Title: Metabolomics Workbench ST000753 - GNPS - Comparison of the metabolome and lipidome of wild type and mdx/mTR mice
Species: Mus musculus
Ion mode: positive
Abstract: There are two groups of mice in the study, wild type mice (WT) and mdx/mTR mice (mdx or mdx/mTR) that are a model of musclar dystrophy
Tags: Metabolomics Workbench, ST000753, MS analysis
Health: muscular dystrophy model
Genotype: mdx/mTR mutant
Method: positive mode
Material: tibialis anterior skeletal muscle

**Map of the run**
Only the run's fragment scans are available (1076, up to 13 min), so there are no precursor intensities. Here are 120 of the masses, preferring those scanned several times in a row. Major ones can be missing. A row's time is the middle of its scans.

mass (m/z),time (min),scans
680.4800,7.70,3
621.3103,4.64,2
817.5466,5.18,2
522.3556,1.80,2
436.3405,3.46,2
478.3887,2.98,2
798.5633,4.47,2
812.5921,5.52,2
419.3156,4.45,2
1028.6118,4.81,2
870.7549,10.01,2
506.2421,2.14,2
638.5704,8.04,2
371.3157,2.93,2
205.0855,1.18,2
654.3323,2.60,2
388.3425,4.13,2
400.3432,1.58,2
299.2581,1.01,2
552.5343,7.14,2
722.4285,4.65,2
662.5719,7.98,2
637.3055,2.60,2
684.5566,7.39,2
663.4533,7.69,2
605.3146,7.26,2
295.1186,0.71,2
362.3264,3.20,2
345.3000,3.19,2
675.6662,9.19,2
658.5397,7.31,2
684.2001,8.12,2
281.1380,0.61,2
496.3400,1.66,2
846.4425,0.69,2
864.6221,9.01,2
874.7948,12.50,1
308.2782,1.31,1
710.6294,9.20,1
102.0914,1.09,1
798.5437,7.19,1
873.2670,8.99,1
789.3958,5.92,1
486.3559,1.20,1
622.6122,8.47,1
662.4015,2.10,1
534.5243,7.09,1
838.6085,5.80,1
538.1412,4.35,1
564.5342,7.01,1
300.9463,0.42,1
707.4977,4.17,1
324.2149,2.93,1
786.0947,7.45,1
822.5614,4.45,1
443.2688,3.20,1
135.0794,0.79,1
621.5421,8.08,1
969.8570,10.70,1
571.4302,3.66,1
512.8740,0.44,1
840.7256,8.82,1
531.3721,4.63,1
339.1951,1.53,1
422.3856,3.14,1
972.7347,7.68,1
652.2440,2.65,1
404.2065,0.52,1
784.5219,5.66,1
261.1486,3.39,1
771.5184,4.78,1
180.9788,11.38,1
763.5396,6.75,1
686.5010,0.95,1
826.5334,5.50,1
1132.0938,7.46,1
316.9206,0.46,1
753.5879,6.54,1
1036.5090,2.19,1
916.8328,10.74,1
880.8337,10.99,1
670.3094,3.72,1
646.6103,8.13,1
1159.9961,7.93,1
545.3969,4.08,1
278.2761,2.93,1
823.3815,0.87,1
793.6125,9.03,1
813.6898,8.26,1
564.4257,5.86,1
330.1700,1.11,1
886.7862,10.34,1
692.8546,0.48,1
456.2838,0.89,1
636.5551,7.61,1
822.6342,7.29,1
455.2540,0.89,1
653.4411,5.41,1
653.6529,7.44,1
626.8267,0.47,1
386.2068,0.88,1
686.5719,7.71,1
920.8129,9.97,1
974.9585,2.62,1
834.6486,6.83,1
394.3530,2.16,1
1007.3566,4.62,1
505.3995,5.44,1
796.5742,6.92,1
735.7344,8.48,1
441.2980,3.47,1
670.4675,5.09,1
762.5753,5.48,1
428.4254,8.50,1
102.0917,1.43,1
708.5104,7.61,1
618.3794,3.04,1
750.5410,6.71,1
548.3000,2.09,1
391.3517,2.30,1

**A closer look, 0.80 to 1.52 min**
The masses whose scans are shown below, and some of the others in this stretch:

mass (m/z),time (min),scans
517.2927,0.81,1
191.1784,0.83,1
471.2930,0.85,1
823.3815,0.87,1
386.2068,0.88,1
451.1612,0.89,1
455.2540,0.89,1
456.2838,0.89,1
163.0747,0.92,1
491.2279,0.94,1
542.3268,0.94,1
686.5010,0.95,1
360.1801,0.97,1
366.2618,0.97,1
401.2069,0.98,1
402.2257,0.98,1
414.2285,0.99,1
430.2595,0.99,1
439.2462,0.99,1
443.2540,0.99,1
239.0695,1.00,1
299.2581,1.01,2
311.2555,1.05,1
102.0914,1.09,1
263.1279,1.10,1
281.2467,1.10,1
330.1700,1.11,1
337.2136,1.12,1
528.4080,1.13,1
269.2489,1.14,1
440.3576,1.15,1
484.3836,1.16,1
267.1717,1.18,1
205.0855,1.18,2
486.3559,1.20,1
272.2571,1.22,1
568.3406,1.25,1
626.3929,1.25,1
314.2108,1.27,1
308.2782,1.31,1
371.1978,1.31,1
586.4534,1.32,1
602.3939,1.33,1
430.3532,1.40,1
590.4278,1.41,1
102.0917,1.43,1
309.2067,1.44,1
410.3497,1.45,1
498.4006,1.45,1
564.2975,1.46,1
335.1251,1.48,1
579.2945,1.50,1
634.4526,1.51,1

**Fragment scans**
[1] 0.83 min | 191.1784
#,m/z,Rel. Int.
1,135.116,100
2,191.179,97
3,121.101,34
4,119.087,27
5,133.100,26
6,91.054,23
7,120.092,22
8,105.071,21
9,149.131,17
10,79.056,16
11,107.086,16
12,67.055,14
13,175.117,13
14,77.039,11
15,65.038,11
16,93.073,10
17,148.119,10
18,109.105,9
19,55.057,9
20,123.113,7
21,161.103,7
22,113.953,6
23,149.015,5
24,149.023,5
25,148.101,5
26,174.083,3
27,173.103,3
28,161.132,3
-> Ion formula probably C14H23+. This ion alone may not settle the call.
Peak assignments: 191.179: C14H23+ precursor; 149.131: C11H17+ (loss of C3H6); 135.116: C10H15+ (loss of C4H8); 121.101: C9H13+ (loss of C5H10); 120.092: C9H12+•; 107.086: C8H11+ (loss of C6H12); 91.054: C7H7+; 77.039: C6H5+; 65.038: C5H5+

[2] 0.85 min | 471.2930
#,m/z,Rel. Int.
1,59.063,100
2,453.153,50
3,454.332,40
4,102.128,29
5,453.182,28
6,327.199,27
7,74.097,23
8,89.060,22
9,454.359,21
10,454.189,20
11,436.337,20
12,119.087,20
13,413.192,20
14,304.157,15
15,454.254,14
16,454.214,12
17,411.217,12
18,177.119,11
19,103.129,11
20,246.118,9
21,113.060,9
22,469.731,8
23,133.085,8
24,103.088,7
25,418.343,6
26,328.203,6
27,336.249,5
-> Fragments with one fitting formula: 102.128 C6H16N+, 89.060 C4H9O2+. Possible markers: 89.060 (polyethylene glycol unit). No confident formula. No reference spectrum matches.

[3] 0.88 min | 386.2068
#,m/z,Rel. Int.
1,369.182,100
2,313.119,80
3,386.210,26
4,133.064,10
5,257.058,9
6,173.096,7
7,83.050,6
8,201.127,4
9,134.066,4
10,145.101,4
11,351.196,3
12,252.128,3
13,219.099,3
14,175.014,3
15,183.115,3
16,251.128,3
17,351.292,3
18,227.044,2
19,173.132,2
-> Ion formula probably C19H33NO5P+.
Peak assignments: 386.210: C19H33NO5P+ precursor; 369.182: C19H30O5P+ (loss of NH3); 313.119: C15H22O5P+ (loss of C4H11N); 257.058: C11H14O5P+; 201.127: C14H17O+; 173.096: C12H13O+

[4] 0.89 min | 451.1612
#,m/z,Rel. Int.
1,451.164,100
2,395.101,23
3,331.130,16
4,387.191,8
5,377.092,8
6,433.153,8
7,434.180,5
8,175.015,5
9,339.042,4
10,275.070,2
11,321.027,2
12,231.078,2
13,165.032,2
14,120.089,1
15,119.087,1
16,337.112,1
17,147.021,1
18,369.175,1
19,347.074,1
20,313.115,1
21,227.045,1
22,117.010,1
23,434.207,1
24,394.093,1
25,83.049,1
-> Formula candidates: C21H28N2O7P+ 0.32. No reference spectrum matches.

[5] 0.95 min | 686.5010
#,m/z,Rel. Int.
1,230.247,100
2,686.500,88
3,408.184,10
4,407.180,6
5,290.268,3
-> Formula candidates: C41H68NO7+ 0.14. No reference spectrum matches.

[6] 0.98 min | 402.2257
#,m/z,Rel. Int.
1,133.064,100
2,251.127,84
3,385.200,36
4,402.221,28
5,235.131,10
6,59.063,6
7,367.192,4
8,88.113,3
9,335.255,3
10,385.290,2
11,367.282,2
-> Ion formula probably C23H32NO5+.
Peak assignments: 385.200: C23H29O5+ (loss of NH3); 251.127: C14H19O4+; 235.131: C14H19O3+; 133.064: C9H9O+

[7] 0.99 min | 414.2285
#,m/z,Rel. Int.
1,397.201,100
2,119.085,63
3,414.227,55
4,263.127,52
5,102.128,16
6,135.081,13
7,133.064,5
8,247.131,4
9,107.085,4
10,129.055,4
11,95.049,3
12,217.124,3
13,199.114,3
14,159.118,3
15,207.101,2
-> Likely formula C24H28O5 ([M+NH4]+, ion C24H32NO5+).
Peak assignments: 414.227: C24H32NO5+ precursor; 397.201: C24H29O5+ (loss of NH3); 263.127: C15H19O4+; 135.081: C9H11O+; 133.064: C9H9O+; 119.085: C9H11+; 107.085: C8H11+

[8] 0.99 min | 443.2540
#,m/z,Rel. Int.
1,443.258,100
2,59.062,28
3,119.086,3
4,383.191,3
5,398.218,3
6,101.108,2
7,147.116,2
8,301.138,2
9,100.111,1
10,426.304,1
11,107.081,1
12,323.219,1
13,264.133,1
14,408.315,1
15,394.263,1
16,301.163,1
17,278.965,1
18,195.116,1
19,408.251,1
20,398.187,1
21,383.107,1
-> Fragments with one fitting formula: 147.116 C11H15+, 119.086 C9H11+. No confident formula. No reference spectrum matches.

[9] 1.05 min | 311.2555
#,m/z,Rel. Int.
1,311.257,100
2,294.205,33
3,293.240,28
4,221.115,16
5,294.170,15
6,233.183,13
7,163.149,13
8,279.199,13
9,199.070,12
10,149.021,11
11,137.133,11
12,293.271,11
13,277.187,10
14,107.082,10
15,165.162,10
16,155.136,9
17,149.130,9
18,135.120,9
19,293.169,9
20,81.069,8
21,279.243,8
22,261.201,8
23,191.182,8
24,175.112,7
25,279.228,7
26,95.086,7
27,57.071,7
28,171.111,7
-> Losses from the precursor: CH4O to 279.228. Fragments with one fitting formula: 95.086 C7H11+, 81.069 C6H9+, 57.071 C4H9+. No confident formula. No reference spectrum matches.

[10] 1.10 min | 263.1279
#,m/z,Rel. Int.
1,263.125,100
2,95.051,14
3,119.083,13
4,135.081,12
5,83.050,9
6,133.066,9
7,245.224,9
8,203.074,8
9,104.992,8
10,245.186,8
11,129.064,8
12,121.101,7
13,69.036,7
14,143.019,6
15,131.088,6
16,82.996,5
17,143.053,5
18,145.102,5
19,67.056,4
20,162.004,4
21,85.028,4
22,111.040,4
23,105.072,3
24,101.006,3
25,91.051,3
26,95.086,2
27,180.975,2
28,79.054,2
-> Fragments with one fitting formula: 135.081 C9H11O+, 121.101 C9H13+, 95.086 C7H11+, 85.028 C4H5O2+, 83.050 C5H7O+, 79.054 C6H7+. No confident formula. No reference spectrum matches.

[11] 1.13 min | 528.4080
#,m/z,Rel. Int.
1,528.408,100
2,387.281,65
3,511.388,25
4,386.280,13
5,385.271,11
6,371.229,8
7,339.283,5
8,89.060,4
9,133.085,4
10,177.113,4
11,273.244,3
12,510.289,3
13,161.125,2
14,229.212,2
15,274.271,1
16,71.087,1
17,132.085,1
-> Ion formula probably C26H58NO9+. A better scan would help confirm this.

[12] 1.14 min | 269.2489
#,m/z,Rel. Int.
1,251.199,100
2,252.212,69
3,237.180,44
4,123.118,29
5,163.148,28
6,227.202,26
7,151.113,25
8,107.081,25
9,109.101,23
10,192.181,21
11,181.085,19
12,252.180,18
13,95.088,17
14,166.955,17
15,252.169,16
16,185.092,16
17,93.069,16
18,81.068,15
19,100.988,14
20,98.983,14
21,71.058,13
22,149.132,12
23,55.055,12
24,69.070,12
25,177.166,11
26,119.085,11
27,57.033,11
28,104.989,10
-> Losses from the precursor: C3H6 to 227.202. Fragments with one fitting formula: 109.101 C8H13+, 69.070 C5H9+, 57.033 C3H5O+, 55.055 C4H7+. No confident formula. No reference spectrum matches.

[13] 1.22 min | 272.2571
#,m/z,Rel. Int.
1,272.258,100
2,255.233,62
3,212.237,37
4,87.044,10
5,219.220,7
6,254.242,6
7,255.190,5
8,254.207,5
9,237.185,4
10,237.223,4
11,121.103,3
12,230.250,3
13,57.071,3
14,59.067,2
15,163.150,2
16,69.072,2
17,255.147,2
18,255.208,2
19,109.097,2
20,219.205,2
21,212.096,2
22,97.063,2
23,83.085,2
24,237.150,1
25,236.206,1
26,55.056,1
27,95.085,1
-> Losses from the precursor: C2H4O2 to 212.237. Fragments with one fitting formula: 87.044 C4H7O2+. No confident formula. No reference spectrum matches.

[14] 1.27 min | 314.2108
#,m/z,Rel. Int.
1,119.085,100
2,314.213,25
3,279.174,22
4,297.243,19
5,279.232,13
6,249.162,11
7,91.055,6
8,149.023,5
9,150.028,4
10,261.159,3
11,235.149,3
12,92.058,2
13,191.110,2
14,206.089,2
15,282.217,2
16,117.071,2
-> Losses from the precursor: H2O + NH3 to 279.174. Formula candidates: C20H28NO2+ 0.63. Top candidate: [M+H]+ of C20H27NO2. Under C20H28NO2+: assigned ions: 279.174 C20H23O+, 249.162 C19H21+, 119.085 C9H11+, 91.055 C7H7+. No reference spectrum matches.

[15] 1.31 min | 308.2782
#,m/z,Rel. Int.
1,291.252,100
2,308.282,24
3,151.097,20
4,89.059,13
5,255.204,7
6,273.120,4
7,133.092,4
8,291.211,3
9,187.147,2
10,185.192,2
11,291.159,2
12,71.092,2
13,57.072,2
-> Losses from the precursor: NH3 to 291.252. Fragments with one fitting formula: 89.059 C4H9O2+. No confident formula. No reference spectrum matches.

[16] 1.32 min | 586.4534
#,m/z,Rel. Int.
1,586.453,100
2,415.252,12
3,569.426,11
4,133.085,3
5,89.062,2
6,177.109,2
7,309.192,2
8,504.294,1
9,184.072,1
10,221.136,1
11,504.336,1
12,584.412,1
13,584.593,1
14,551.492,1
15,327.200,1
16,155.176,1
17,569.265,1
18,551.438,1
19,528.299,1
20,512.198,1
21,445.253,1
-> Likely formula C29H60O10 ([M+NH4]+, ion C29H64NO10+). Likely class: Organooxygen compounds. A better scan would help confirm this.
Peak assignments: 586.453: C29H64NO10+ precursor; 569.426: C29H61O10+ (loss of NH3); 415.252: C18H39O10+; 327.200: C14H31O8+; 309.192: C17H27NO4+•; 133.085: C6H13O3+
Chance of each structure for C29H60O10 [M+NH4]+: CCCCCCCCCCCOCCOCCOCCOCCOCCOCCOCCOCCOCCO (0.44); other (0.56)

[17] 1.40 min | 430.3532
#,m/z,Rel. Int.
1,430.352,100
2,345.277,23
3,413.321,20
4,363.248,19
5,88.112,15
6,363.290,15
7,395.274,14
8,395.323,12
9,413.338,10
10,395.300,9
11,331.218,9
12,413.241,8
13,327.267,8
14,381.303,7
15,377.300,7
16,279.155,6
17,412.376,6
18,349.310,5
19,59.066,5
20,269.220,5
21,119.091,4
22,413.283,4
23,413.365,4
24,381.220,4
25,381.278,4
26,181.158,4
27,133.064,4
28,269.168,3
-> Ion formula probably C24H48NO5+.

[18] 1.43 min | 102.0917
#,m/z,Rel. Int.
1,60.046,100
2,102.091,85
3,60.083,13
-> Ion formula probably C5H12NO+.

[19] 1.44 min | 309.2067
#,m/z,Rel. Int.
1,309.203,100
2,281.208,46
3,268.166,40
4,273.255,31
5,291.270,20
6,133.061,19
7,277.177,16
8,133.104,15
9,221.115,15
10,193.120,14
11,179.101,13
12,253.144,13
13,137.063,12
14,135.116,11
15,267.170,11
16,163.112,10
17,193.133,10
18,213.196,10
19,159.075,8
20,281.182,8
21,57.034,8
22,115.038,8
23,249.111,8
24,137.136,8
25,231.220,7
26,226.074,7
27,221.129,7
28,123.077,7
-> Losses from the precursor: C4H8 to 253.144. Fragments with one fitting formula: 163.112 C11H15O+, 135.116 C10H15+, 57.034 C3H5O+. No confident formula. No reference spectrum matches.

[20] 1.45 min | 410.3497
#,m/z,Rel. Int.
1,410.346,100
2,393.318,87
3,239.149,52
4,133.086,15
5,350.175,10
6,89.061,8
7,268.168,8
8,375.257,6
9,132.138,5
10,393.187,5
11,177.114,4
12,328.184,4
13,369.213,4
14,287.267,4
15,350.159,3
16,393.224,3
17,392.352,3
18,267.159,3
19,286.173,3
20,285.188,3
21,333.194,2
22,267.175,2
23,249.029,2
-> Likely formula C21H44O6 ([M+NH4]+, ion C21H48NO6+). A better scan would help confirm this.
Peak assignments: 410.346: C21H48NO6+ precursor; 393.318: C21H45O6+ (loss of NH3); 239.149: C10H23O6+
Chance of each structure for C21H44O6 [M+NH4]+: 2-[2-[2-[2-(2-undecoxyethoxy)ethoxy]ethoxy]ethoxy]ethanol, CCCCCCCCCCCOCCOCCOCCOCCOCCO (0.33); CC(C)CCCCCCCCOCCOCCOCCOCCOCCO (0.07); CCC(C)CCCCCCCOCCOCCOCCOCCOCCO (0.05); CCCCCCCC(C)CCOCCOCCOCCOCCOCCO (0.03); other (0.52)

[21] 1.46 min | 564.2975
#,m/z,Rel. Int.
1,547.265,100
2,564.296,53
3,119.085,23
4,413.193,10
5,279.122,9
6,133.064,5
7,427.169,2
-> Ion formula probably C33H42NO7+.

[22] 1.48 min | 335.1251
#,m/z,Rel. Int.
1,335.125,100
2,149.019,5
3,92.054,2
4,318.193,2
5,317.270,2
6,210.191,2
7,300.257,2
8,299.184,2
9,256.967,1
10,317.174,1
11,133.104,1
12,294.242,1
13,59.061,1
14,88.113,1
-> Composition C19H20NaO4+; not identified further. This ion alone may not settle the call.

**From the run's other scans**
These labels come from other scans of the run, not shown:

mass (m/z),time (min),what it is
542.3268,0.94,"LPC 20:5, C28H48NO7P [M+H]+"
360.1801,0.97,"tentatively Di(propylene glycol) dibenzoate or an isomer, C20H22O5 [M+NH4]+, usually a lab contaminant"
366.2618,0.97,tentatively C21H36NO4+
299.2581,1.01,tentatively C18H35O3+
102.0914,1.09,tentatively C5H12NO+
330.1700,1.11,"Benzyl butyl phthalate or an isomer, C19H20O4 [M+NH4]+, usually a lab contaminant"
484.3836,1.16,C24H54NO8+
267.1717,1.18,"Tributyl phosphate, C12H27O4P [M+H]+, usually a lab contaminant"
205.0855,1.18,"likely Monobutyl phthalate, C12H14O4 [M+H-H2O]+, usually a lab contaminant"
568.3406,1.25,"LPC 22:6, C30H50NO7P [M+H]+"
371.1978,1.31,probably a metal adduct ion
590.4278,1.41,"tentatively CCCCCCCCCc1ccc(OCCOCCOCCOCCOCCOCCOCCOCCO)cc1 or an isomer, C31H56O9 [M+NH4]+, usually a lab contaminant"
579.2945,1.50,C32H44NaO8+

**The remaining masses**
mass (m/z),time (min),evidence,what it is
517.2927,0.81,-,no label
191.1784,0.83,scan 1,tentatively C14H23+
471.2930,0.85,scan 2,no label
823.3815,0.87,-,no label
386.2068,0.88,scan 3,tentatively C19H33NO5P+
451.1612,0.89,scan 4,no label
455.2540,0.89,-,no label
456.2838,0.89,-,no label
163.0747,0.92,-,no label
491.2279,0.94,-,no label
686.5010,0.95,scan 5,no label
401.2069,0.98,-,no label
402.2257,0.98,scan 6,tentatively C23H32NO5+
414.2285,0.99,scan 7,probably C24H28O5 [M+NH4]+
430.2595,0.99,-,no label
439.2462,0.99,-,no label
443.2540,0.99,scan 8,no label
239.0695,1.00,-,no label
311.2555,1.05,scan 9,no label
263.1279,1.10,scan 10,no label
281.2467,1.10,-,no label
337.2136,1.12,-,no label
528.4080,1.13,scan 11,tentatively C26H58NO9+
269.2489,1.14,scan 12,no label
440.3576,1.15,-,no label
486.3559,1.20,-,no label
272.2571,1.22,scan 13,no label
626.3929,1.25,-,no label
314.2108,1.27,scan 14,no label
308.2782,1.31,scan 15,no label
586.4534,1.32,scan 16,probably C29H60O10 [M+NH4]+
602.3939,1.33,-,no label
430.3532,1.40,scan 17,tentatively C24H48NO5+
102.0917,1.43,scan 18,tentatively C5H12NO+
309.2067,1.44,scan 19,no label
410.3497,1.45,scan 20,probably C21H44O6 [M+NH4]+
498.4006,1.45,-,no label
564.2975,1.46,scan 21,tentatively C33H42NO7+
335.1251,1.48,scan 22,probably C19H20NaO4+
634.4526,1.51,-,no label